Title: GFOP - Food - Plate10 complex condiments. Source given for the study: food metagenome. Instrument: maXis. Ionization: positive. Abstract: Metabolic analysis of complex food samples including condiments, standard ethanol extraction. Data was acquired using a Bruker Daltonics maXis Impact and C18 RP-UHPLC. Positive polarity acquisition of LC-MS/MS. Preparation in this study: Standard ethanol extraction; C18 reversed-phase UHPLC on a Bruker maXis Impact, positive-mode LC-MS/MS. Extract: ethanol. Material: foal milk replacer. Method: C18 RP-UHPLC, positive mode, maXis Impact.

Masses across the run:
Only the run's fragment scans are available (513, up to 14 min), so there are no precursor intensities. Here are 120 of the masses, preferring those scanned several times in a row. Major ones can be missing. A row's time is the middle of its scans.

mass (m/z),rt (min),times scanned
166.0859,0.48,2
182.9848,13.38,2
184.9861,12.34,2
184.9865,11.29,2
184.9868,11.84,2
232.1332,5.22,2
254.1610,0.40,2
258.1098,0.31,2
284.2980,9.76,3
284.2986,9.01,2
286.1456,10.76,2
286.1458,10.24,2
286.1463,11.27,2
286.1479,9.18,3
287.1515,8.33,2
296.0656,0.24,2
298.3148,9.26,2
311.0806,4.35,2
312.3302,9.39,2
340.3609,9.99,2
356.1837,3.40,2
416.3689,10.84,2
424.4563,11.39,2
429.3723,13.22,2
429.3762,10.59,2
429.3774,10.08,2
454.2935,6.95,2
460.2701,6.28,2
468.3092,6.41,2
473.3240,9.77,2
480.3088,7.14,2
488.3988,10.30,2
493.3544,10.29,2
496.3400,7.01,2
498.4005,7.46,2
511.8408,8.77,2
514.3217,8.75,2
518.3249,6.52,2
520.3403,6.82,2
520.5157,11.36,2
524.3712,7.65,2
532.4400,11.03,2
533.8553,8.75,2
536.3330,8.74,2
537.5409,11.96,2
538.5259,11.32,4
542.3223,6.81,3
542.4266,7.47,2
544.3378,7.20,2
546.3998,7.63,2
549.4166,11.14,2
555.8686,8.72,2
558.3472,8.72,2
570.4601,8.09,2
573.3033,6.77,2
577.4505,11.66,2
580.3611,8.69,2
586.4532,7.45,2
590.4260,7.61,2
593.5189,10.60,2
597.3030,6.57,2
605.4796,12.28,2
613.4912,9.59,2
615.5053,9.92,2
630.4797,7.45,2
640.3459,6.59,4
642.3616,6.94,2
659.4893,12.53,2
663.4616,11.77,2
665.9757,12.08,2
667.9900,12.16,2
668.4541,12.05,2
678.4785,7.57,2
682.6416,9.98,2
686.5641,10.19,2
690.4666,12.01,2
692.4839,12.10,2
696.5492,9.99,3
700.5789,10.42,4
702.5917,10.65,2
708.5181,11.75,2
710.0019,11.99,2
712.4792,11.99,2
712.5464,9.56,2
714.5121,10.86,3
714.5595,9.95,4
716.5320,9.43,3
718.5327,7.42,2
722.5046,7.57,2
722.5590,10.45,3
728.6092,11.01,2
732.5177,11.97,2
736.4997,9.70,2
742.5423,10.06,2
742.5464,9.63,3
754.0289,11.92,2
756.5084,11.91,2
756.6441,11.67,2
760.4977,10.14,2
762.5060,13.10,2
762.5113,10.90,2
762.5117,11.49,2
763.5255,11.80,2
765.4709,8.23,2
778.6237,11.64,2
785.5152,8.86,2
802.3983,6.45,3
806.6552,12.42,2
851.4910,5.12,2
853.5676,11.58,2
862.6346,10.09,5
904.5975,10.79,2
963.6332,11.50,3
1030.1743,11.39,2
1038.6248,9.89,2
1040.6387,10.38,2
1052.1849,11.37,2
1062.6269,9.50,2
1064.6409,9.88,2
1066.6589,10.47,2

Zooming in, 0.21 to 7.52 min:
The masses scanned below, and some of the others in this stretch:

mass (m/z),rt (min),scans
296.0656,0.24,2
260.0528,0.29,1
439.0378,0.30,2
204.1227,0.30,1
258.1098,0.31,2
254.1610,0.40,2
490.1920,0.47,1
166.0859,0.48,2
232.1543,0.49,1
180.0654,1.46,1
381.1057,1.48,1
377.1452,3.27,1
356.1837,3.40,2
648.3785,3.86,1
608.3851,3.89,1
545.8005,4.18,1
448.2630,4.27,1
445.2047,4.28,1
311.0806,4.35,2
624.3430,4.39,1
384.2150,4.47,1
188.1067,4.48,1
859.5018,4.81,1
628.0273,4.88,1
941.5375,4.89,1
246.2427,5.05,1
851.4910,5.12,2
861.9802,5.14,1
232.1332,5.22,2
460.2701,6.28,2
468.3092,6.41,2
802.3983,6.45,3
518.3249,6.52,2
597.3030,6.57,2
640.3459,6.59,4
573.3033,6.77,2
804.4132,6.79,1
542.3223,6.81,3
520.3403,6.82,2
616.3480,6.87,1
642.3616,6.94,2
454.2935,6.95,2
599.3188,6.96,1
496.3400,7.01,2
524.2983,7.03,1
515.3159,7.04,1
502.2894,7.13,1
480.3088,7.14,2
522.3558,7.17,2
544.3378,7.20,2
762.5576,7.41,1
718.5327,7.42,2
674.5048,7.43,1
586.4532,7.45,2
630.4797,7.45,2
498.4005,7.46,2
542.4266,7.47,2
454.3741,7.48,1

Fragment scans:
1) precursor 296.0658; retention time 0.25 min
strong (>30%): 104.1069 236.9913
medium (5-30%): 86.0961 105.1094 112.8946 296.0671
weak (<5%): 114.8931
[M+K]+ of C8H20NO6P, probably Glycero-3-phosphocholine, C[N+](C)(C)CCOP(=O)([O-])OCC(O)CO. (p = 0.87). Likely class: Glycerophospholipids.
Possible structures for C8H20NO6P [M+K]+ (probability):
- Glycero-3-phosphocholine, C[N+](C)(C)CCOP(=O)([O-])OCC(O)CO: 0.87
- none of these: 0.13
Annotated peaks:
- 86.0961 C5H12N+
- 104.1069 C5H14NO+ choline
- 236.9913 C5H11KO6P+ (piece *CCOP(=O)([O-])OCC(O)CO)
- 296.0671 precursor

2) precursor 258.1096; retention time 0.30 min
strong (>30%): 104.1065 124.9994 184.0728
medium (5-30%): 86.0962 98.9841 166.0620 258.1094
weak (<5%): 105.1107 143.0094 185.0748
Elutes with scan 1, and together they fit one molecule, C8H20NO6P, as [M+K]+ there and [M+H]+ here. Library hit: Glycero-3-phosphocholine; C8H20NO6P; [M+H]+; C[N+](C)(C)CCOP(=O)([O-])OCC(O)CO. (Lipids and lipid-like molecules / Glycerophospholipids).
Annotated peaks:
- 86.0962 C5H12N+
- 98.9841 H4O4P+
- 104.1065 C5H14NO+ choline
- 124.9994 C2H6O4P+
- 166.0620 C5H13NO3P+ (piece *P(=O)([O-])OCC[N+](C)(C)C)
- 184.0728 C5H15NO4P+ phosphocholine head group
- 258.1094 precursor

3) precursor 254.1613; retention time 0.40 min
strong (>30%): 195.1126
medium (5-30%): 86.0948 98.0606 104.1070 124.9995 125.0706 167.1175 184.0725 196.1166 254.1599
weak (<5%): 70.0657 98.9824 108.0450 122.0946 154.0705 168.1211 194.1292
Tentatively Verpacamide A, NC(N)=NCCCC1NC(=O)C2CCCN2C1=O or a related isomer (C11H19N5O2, [M+H]+). (p = 0.67). Likely class: Carboxylic acids and derivatives.
Annotated peaks:
- 98.0606 C5H8NO+
- 104.1070 C5H14NO+
- 125.0706 C6H9N2O+
- 167.1175 C9H15N2O+ loss of C2H5N3O
- 195.1126 C10H15N2O2+ loss of CH5N3
- 254.1599 precursor

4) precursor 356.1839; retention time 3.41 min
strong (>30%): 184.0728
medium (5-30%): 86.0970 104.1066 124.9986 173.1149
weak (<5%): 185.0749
Likely the lipid LPC 6:0 (C14H30NO7P, [M+H]+). (p = 0.75).
Annotated peaks:
- 86.0970 C5H12N+
- 104.1066 C5H14NO+
- 124.9986 C2H6O4P+
- 184.0728 C5H15NO4P+

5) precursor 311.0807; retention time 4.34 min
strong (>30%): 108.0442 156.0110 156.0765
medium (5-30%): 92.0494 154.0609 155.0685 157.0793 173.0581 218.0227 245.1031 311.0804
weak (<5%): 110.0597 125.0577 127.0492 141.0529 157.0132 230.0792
[M+H]+ of C12H14N4O4S, probably Sulfadimethoxine, COc1cc(NS(=O)(=O)c2ccc(N)cc2)nc(OC)n1. (p = 0.79). Likely class: Benzene and substituted derivatives.
Possible structures for C12H14N4O4S [M+H]+ (probability):
- Sulfadimethoxine, COc1cc(NS(=O)(=O)c2ccc(N)cc2)nc(OC)n1: 0.79
- sulphamoprine, COc1cc(OC)nc(NS(=O)(=O)c2ccc(N)cc2)n1: 0.09
- Sulfadoxine, COc1ncnc(NS(=O)(=O)c2ccc(N)cc2)c1OC: 0.05
- none of these: 0.07
Annotated peaks:
- 92.0494 C6H6N+ (piece *c1ccc(N)cc1)
- 108.0442 C6H6NO+
- 154.0609 C6H8N3O2+ (piece *Nc1cc(OC)nc(OC)n1)
- 156.0110 C6H6NO2S+ (piece *S(=O)(=O)c1ccc(N)cc1)
- 156.0765 C6H10N3O2+ (piece *Nc1cc(OC)nc(OC)n1)
- 218.0227 C6H8N3O4S+ (piece *S(=O)(=O)Nc1cc(OC)nc(OC)n1)
- 245.1031 C12H13N4O2+ loss of H2O2S
- 311.0804 precursor

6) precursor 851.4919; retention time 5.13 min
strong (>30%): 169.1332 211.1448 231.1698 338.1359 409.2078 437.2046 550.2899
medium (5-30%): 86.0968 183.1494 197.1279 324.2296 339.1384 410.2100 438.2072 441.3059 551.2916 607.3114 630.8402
By mass alone: 86.0968 C5H12N+.

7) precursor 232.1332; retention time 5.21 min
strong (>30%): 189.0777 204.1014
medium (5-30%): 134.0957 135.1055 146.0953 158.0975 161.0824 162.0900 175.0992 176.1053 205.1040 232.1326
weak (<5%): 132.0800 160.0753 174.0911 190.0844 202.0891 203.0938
C14H18NO2+; most likely C14H17NO2 as [M+H]+. No structure assigned. (p = 0.71).
Possible structures for C14H17NO2 [M+H]+ (probability):
- 6-ethoxy-2,2,4-trimethylquinolin-8-one, CCOC1=CC(=O)C2=NC(C)(C)C=C(C)C2=C1: 0.17
- none of these: 0.83
Annotated peaks:
- 134.0957 C9H12N+ loss of C5H6O2
- 146.0953 C10H12N+ loss of C4H6O2
- 158.0975 C11H12N+ loss of C3H6O2
- 162.0900 C10H12NO+ loss of C4H6O
- 204.1014 C12H14NO2+ loss of C2H4
- 232.1326 precursor

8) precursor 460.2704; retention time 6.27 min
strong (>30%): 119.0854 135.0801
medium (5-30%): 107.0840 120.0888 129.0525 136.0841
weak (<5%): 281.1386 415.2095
By mass alone: 119.0854 C9H11+. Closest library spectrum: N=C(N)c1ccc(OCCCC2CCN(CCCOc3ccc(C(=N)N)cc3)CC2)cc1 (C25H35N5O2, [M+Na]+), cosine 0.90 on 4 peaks; too weak to name it.

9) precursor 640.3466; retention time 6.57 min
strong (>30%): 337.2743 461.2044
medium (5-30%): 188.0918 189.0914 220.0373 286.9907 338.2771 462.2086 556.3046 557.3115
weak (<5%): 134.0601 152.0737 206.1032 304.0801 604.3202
Tentatively CCCCCC=CCC=CCCCCCCCC(=O)OCC(O)COP(=O)(O)OCCNCC1(O)OCC(O)C(O)C1O or a related isomer (C29H54NO12P, [M+H]+). (p = 0.50). Likely class: Glycerophospholipids.
Possible structures for C29H54NO12P [M+H]+ (probability):
- CCCCCC=CCC=CCCCCCCCC(=O)OCC(O)COP(=O)(O)OCCNCC1(O)OCC(O)C(O)C1O: 0.44
- CCCCCC=CCC=CCCCCCCCC(=O)OC(CO)COP(=O)(O)OCCNCC1(O)OCC(O)C(O)C1O: 0.27
- Hexosyl LPE 18:2, CCCCCC=CCC=CCCCCCCCC(=O)OC(CO)COP(=O)(O)OCCNC1OC(CO)C(O)C(O)C1O: 0.06
- none of these: 0.23
Annotated peaks:
- 134.0601 C8H8NO+
- 188.0918 C8H14NO4+
- 189.0914 C12H13O2+
- 220.0373 C7H11NO5P+
- 337.2743 C21H37O3+
- 556.3046 C28H47NO8P+

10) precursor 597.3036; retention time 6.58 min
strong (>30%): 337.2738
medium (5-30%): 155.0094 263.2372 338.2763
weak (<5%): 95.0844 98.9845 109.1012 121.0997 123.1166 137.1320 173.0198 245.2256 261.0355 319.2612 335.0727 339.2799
A weak lead: LPI 18:2, C27H49O12P, [M+H]+. (p = 0.67).
Annotated peaks:
- 98.9845 H4O4P+
- 155.0094 C3H8O5P+
- 263.2372 C18H31O+
- 335.0727 C9H20O11P+
- 337.2738 C21H37O3+

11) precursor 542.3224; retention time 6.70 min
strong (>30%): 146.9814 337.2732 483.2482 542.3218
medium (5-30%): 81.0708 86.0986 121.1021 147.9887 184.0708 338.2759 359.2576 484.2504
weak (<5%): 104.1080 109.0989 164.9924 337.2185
C26H50NNaO7P+; most likely C26H50NO7P as [M+Na]+. No structure assigned. (p = 1.00). Likely class: Glycerophospholipids.
Annotated peaks:
- 81.0708 C6H9+
- 104.1080 C5H14NO+
- 121.1021 C9H13+
- 146.9814 C2H5NaO4P+
- 164.9924 C2H7NaO5P+
- 337.2185 C23H29O2+
- 483.2482 C23H41NaO7P+ loss of C3H9N
- 542.3218 precursor

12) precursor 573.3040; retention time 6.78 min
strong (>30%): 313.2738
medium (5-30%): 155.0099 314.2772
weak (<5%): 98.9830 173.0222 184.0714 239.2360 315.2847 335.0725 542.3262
Likely the lipid LPI 16:0 (C25H49O12P, [M+H]+). (p = 0.90).
Annotated peaks:
- 155.0099 C3H8O5P+
- 239.2360 C16H31O+
- 313.2738 C19H37O3+

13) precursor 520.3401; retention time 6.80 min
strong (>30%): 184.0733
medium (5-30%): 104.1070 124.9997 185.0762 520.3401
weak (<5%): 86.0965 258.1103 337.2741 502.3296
Comes out with scan 11, and the two masses fit one molecule, C26H50NO7P, as [M+Na]+ there and [M+H]+ here. LPC 18:2, C26H50NO7P, [M+H]+; lysophosphatidylcholine by its class-specific fragments.
Annotated peaks:
- 104.1070 C5H14NO+
- 124.9997 C2H6O4P+
- 184.0733 C5H15NO4P+
- 502.3296 C26H49NO6P+ loss of H2O
- 520.3401 precursor

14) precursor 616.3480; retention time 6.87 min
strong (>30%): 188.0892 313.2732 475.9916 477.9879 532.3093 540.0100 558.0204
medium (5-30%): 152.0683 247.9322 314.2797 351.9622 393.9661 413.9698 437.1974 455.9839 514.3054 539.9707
Tentatively CCCCCCCCCCCCCCCC(=O)OCC(O)COP(=O)(O)OCCNCC1(O)OCC(O)C(O)C1O or a related isomer (C27H54NO12P, [M+H]+). Some main peaks are unassigned, so the spectrum may be mixed.

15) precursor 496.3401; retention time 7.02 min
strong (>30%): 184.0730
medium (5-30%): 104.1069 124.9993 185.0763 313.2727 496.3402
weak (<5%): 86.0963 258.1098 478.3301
Lipid: LPC 16:0 (C24H50NO7P, [M+H]+).
Annotated peaks:
- 104.1069 C5H14NO+
- 124.9993 C2H6O4P+
- 184.0730 C5H15NO4P+
- 313.2727 C19H37O3+
- 478.3301 C24H49NO6P+ loss of H2O
- 496.3402 precursor

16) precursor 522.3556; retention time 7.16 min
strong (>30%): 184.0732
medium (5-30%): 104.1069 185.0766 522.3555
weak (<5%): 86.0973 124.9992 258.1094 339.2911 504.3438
Level 3: LPC 18:1 | C26H52NO7P | [M+H]+.
Annotated peaks:
- 104.1069 C5H14NO+
- 124.9992 C2H6O4P+
- 184.0732 C5H15NO4P+
- 339.2911 C21H39O3+
- 504.3438 C26H51NO6P+ loss of H2O
- 522.3555 precursor

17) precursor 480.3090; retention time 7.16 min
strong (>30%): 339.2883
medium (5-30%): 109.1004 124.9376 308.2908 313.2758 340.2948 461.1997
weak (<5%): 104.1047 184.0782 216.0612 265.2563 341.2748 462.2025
[M+H]+ of LPE 18:1, C23H46NO7P (rule-based lipid annotation). The chain is known only by its carbons and double bonds.
Annotated peaks:
- 109.1004 C8H13+
- 339.2883 C21H39O3+

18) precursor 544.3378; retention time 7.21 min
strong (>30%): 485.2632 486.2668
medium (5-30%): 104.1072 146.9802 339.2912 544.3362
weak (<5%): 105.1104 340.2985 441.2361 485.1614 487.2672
Appears at about the same time as scan 16, and the two masses fit one molecule, C26H52NO7P, as [M+H]+ there and [M+Na]+ here. So this ion is probably C26H52NNaO7P+.
Annotated peaks:
- 104.1072 C5H14NO+
- 339.2912 C21H39O3+
- 485.2632 C23H43NaO7P+ loss of C3H9N
- 544.3362 precursor

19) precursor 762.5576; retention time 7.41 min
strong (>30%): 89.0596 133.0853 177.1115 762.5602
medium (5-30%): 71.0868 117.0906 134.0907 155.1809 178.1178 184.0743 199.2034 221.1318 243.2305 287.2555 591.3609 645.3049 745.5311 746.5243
Tentatively CCCCCCCCCCCOCCOCCOCCOCCOCCOCCOCCOCCOCCOCCOCCOCCOCCO or a related isomer (C37H76O14, [M+NH4]+). (p = 0.50).
Annotated peaks:
- 71.0868 C5H11+
- 89.0596 C4H9O2+
- 117.0906 C6H13O2+
- 133.0853 C6H13O3+
- 177.1115 C8H17O4+
- 221.1318 C17H17+
- 243.2305 C15H31O2+
- 591.3609 C26H55O14+
- 745.5311 C37H77O14+ loss of NH3
- 746.5243 C36H76NO14+ loss of CH4
- 762.5602 precursor

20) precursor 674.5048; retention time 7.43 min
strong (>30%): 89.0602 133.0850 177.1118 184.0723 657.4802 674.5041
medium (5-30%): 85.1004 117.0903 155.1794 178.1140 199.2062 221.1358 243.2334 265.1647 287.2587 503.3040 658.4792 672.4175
Losses from the precursor: NH3 to 657.4802. By mass alone: 155.1794 C11H23+, 89.0602 C4H9O2+, 85.1004 C6H13+.

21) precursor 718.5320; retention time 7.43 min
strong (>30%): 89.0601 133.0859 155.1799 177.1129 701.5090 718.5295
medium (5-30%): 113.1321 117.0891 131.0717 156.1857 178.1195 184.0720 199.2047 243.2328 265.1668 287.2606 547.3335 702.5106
C35H76NO13+; most likely C35H72O13 as [M+NH4]+. No structure assigned. (p = 0.96). Likely class: Organooxygen compounds.
Possible structures for C35H72O13 [M+NH4]+ (probability):
- CCCCCCCCCCCOCCOCCOCCOCCOCCOCCOCCOCCOCCOCCOCCOCCO: 0.43
- none of these: 0.57
Annotated peaks:
- 89.0601 C4H9O2+
- 113.1321 C8H17+
- 133.0859 C6H13O3+
- 155.1799 C11H23+
- 177.1129 C8H17O4+
- 199.2047 C13H27O+
- 243.2328 C15H31O2+
- 547.3335 C24H51O13+
- 701.5090 C35H73O13+ loss of NH3
- 718.5295 precursor

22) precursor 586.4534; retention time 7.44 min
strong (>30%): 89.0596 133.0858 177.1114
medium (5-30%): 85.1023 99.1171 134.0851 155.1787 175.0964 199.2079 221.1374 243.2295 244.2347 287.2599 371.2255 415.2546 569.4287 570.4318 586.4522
Tentatively CCCCCCCCCCCOCCOCCOCCOCCOCCOCCOCCOCCOCCO or a related isomer (C29H60O10, [M+NH4]+). (p = 0.67).
Annotated peaks:
- 85.1023 C6H13+
- 89.0596 C4H9O2+
- 99.1171 C7H15+
- 133.0858 C6H13O3+
- 155.1787 C11H23+
- 175.0964 C8H15O4+
- 177.1114 C8H17O4+
- 221.1374 C10H21O5+
- 287.2599 C17H35O3+
- 371.2255 C16H35O9+
- 415.2546 C18H39O10+
- 569.4287 C29H61O10+ loss of NH3
- 586.4522 precursor

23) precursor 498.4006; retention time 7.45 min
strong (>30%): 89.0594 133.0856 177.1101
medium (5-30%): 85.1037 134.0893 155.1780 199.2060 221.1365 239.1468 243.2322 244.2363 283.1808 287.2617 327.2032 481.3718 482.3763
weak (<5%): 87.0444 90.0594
Tentatively CCCCCCCCCCCOCCOCCOCCOCCOCCOCCOCCO or a related isomer (C25H52O8, [M+NH4]+). (p = 0.55). Likely class: Organooxygen compounds.
Annotated peaks:
- 87.0444 C4H7O2+
- 89.0594 C4H9O2+
- 133.0856 C6H13O3+
- 199.2060 C13H27O+
- 221.1365 C10H21O5+
- 243.2322 C15H31O2+
- 327.2032 C14H31O8+
- 481.3718 C25H53O8+ loss of NH3

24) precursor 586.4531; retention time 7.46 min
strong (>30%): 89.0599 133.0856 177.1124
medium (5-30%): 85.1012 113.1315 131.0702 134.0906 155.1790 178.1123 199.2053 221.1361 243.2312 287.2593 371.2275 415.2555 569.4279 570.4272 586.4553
Tentatively CCCCCCCCCCCOCCOCCOCCOCCOCCOCCOCCOCCOCCO or a related isomer (C29H60O10, [M+NH4]+). (p = 0.67). Likely class: Organooxygen compounds.
Annotated peaks:
- 85.1012 C6H13+
- 89.0599 C4H9O2+
- 113.1315 C8H17+
- 131.0702 C6H11O3+
- 133.0856 C6H13O3+
- 155.1790 C11H23+
- 177.1124 C8H17O4+
- 199.2053 C13H27O+
- 243.2312 C15H31O2+
- 287.2593 C17H35O3+
- 371.2275 C16H35O9+
- 415.2555 C18H39O10+
- 569.4279 C29H61O10+ loss of NH3
- 586.4553 precursor

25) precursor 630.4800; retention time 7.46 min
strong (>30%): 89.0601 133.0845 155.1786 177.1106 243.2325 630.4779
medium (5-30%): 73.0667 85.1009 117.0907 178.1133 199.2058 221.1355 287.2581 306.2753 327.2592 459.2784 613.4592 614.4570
C31H68NO11+; most likely C31H64O11 as [M+NH4]+. No structure assigned. (p = 0.93). Likely class: Organooxygen compounds.
Possible structures for C31H64O11 [M+NH4]+ (probability):
- CCCCCCCCCCCOCCOCCOCCOCCOCCOCCOCCOCCOCCOCCO: 0.48
- none of these: 0.52
Annotated peaks:
- 85.1009 C6H13+
- 89.0601 C4H9O2+
- 117.0907 C6H13O2+
- 155.1786 C11H23+
- 177.1106 C8H17O4+
- 199.2058 C13H27O+
- 243.2325 C15H31O2+
- 287.2581 C17H35O3+
- 459.2784 C20H43O11+
- 630.4779 precursor

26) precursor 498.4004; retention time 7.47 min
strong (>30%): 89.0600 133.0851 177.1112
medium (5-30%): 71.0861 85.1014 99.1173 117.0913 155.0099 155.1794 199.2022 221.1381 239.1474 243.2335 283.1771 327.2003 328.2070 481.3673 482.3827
Tentatively CCCCCCCCCCCOCCOCCOCCOCCOCCOCCOCCO or a related isomer (C25H52O8, [M+NH4]+). (p = 0.55). Likely class: Organooxygen compounds.
Annotated peaks:
- 71.0861 C5H11+
- 85.1014 C6H13+
- 89.0600 C4H9O2+
- 99.1173 C7H15+
- 117.0913 C6H13O2+
- 133.0851 C6H13O3+
- 155.1794 C11H23+
- 177.1112 C8H17O4+
- 221.1381 C10H21O5+
- 239.1474 C10H23O6+
- 243.2335 C15H31O2+
- 283.1771 C12H27O7+
- 327.2003 C14H31O8+

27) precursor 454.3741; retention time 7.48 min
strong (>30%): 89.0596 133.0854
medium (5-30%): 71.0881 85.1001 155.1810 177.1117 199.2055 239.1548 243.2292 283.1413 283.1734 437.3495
Tentatively CCCCCCCCCCCOCCOCCOCCOCCOCCOCCO or a related isomer (C23H48O7, [M+NH4]+). (p = 0.65). Likely class: Organooxygen compounds.
Annotated peaks:
- 85.1001 C6H13+
- 89.0596 C4H9O2+
- 133.0854 C6H13O3+
- 177.1117 C8H17O4+
- 199.2055 C13H27O+
- 283.1734 C12H27O7+
- 437.3495 C23H49O7+ loss of NH3

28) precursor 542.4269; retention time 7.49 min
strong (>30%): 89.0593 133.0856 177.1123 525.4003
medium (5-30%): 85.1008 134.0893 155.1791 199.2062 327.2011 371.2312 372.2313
C27H60NO9+; most likely C27H56O9 as [M+NH4]+. No structure assigned. (p = 0.96). Likely class: Organooxygen compounds.
Possible structures for C27H56O9 [M+NH4]+ (probability):
- CCCCCCCCCCCOCCOCCOCCOCCOCCOCCOCCOCCO: 0.44
- none of these: 0.56
Annotated peaks:
- 85.1008 C6H13+
- 89.0593 C4H9O2+
- 133.0856 C6H13O3+
- 155.1791 C11H23+
- 177.1123 C8H17O4+
- 199.2062 C13H27O+
- 327.2011 C14H31O8+
- 525.4003 C27H57O9+ loss of NH3

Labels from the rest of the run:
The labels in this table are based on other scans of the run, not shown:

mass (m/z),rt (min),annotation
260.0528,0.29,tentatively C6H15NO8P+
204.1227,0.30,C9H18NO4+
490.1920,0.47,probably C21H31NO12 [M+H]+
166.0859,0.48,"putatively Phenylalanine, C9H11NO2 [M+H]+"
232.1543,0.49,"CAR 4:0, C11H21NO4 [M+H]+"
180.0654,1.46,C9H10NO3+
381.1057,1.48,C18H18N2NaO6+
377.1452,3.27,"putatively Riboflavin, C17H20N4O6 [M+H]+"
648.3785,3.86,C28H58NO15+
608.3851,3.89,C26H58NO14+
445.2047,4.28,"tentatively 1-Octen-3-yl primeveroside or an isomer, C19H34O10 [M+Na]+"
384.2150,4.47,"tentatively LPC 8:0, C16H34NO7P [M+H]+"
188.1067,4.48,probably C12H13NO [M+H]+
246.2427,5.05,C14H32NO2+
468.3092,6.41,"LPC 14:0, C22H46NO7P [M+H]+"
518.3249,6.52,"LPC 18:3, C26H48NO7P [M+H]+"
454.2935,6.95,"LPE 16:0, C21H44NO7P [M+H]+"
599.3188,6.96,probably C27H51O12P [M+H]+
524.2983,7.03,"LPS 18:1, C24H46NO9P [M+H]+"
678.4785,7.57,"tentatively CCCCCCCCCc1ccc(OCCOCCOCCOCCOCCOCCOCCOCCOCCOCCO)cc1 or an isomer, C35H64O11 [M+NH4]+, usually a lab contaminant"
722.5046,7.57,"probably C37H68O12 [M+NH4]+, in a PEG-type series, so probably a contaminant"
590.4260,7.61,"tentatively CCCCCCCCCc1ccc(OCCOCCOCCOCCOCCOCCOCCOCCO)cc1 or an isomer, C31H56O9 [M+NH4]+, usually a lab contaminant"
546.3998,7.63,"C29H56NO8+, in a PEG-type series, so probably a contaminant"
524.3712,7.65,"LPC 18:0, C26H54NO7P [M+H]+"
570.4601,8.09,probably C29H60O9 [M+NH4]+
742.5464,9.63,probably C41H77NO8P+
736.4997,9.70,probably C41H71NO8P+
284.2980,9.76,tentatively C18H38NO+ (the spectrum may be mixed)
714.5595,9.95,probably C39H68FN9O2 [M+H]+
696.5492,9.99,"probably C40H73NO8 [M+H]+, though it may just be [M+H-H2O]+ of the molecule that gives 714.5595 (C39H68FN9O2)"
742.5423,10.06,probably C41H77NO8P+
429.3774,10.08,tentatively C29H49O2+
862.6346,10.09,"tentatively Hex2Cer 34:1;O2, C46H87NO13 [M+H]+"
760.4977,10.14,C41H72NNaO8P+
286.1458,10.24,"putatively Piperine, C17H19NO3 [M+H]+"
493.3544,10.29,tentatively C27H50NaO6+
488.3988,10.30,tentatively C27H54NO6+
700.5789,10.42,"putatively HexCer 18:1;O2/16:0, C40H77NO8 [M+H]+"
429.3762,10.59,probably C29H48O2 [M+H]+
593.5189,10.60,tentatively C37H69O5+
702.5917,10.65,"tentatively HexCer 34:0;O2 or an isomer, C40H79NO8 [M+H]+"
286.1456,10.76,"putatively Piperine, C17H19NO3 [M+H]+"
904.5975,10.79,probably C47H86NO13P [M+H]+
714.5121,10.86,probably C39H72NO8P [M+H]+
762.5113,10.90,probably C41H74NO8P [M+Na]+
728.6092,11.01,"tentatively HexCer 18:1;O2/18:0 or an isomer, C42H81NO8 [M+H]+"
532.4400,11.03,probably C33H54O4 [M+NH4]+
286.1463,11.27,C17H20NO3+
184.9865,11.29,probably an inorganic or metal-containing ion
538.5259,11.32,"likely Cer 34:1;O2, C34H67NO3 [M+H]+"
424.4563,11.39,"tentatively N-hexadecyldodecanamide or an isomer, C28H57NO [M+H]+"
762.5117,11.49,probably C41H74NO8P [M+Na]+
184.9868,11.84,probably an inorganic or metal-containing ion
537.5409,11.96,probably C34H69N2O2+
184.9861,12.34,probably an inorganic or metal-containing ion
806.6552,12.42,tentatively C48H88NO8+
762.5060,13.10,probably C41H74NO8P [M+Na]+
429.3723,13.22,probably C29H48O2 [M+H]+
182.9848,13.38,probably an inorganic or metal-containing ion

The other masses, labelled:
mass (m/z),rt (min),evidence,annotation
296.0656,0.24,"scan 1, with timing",probably [M+K]+ of the molecule that gives 258.1098 (putatively Glycero-3-phosphocholine)
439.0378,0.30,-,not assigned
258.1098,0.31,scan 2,"putatively Glycero-3-phosphocholine, C8H20NO6P [M+H]+"
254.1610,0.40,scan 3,"tentatively Verpacamide A or an isomer, C11H19N5O2 [M+H]+"
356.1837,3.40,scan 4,"likely LPC 6:0, C14H30NO7P [M+H]+"
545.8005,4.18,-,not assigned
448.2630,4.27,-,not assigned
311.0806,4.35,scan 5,"likely Sulfadimethoxine, C12H14N4O4S [M+H]+, often an added standard"
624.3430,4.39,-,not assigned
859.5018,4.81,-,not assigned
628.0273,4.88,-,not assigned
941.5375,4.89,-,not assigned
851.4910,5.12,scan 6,not assigned
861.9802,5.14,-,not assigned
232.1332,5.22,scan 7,probably C14H17NO2 [M+H]+
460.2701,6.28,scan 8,not assigned
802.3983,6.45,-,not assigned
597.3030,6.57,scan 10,"tentatively LPI 18:2, C27H49O12P [M+H]+"
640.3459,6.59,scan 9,"tentatively CCCCCC=CCC=CCCCCCCCC(=O)OCC(O)COP(=O)(O)OCCNCC1(O)OCC(O)C(O)C1O or an isomer, C29H54NO12P [M+H]+"
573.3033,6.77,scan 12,"likely LPI 16:0, C25H49O12P [M+H]+"
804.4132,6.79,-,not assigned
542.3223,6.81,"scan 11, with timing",probably [M+Na]+ of the molecule that gives 520.3403 (LPC 18:2)
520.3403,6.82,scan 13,"LPC 18:2, C26H50NO7P [M+H]+"
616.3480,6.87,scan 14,"tentatively CCCCCCCCCCCCCCCC(=O)OCC(O)COP(=O)(O)OCCNCC1(O)OCC(O)C(O)C1O or an isomer, C27H54NO12P [M+H]+ (the spectrum may be mixed)"
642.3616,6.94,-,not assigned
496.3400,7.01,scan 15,"LPC 16:0, C24H50NO7P [M+H]+"
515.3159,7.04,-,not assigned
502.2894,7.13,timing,probably [M+Na]+ of the molecule that gives 480.3088 (LPE 18:1)
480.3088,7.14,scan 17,"LPE 18:1, C23H46NO7P [M+H]+"
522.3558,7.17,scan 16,"LPC 18:1, C26H52NO7P [M+H]+"
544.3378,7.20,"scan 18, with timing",probably [M+Na]+ of the molecule that gives 522.3558 (LPC 18:1)
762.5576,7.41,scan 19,"tentatively CCCCCCCCCCCOCCOCCOCCOCCOCCOCCOCCOCCOCCOCCOCCOCCOCCO or an isomer, C37H76O14 [M+NH4]+, usually a lab contaminant"
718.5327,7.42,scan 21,"probably C35H72O13 [M+NH4]+, in a PEG-type series, so probably a contaminant"
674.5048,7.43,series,"likely an ethoxylated polymer, in a series 44.026 Da apart in neutral mass"
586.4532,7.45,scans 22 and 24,"tentatively CCCCCCCCCCCOCCOCCOCCOCCOCCOCCOCCOCCOCCO or an isomer, C29H60O10 [M+NH4]+, usually a lab contaminant"
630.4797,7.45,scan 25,"probably C31H64O11 [M+NH4]+, in a PEG-type series, so probably a contaminant"
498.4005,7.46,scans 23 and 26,"tentatively CCCCCCCCCCCOCCOCCOCCOCCOCCOCCOCCO or an isomer, C25H52O8 [M+NH4]+, usually a lab contaminant"
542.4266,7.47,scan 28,"probably C27H56O9 [M+NH4]+, in a PEG-type series, so probably a contaminant"
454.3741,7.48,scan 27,"tentatively CCCCCCCCCCCOCCOCCOCCOCCOCCOCCO or an isomer, C23H48O7 [M+NH4]+, usually a lab contaminant"
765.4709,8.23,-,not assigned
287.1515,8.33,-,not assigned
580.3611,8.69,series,"likely an ethoxylated polymer, in a series 44.026 Da apart in neutral mass"
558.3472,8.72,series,"likely an ethoxylated polymer, in a series 44.026 Da apart in neutral mass"
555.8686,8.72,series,"likely an ethoxylated polymer, in a series 44.026 Da apart in neutral mass"
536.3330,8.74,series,"likely an ethoxylated polymer, in a series 44.026 Da apart in neutral mass"
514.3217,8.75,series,"likely an ethoxylated polymer, in a series 44.026 Da apart in neutral mass"
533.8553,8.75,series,"likely an ethoxylated polymer, in a series 44.026 Da apart in neutral mass"
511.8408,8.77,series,"likely an ethoxylated polymer, in a series 44.026 Da apart in neutral mass"
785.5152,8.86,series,"likely an ethoxylated polymer, in a series 44.026 Da apart in neutral mass"
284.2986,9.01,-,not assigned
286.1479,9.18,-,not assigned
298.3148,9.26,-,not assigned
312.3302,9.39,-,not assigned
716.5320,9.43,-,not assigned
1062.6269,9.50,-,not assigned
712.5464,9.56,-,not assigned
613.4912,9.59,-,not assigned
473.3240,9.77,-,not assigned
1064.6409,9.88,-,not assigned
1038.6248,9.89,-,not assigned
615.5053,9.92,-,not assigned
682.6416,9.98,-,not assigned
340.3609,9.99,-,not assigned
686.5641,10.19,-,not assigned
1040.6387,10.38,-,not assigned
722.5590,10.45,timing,probably [M+Na]+ of the molecule that gives 700.5789 (putatively HexCer 18:1;O2/16:0)
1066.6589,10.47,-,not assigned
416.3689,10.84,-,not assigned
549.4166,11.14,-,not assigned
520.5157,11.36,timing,probably [M+H-H2O]+ of the molecule that gives 538.5259 (likely Cer 34:1;O2)
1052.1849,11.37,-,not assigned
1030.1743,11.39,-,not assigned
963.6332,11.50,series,"likely an ethoxylated polymer, in a series 44.026 Da apart in neutral mass"
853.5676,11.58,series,"likely an ethoxylated polymer, in a series 44.026 Da apart in neutral mass"
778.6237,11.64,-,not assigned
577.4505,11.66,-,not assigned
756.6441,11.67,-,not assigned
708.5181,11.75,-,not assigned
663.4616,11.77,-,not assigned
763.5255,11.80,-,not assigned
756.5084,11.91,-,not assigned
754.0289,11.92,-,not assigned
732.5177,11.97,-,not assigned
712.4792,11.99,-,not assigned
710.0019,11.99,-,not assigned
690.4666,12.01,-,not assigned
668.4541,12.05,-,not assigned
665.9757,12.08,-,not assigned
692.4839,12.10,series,"likely an ethoxylated polymer, in a series 44.026 Da apart in neutral mass"
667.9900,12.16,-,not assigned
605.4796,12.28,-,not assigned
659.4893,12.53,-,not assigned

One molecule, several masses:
- At 0.31 min, 2 masses probably come from one molecule, putatively Glycero-3-phosphocholine (C8H20NO6P): 258.1098 [M+H]+ and 296.0656 [M+K]+.
- At 6.82 min, 2 masses probably come from one molecule, LPC 18:2 (C26H50NO7P): 520.3403 [M+H]+ and 542.3223 [M+Na]+.
- At 7.14 min, 2 masses probably come from one molecule, LPE 18:1 (C23H46NO7P): 480.3088 [M+H]+ and 502.2894 [M+Na]+.
- At 7.17 min, 2 masses probably come from one molecule, LPC 18:1 (C26H52NO7P): 522.3558 [M+H]+ and 544.3378 [M+Na]+.
- At 10.42 min, 2 masses probably come from one molecule, putatively HexCer 18:1;O2/16:0 (C40H77NO8): 700.5789 [M+H]+ and 722.5590 [M+Na]+.
- At 11.32 min, 2 masses probably come from one molecule, likely Cer 34:1;O2 (C34H67NO3): 538.5259 [M+H]+ and 520.5157 [M+H-H2O]+.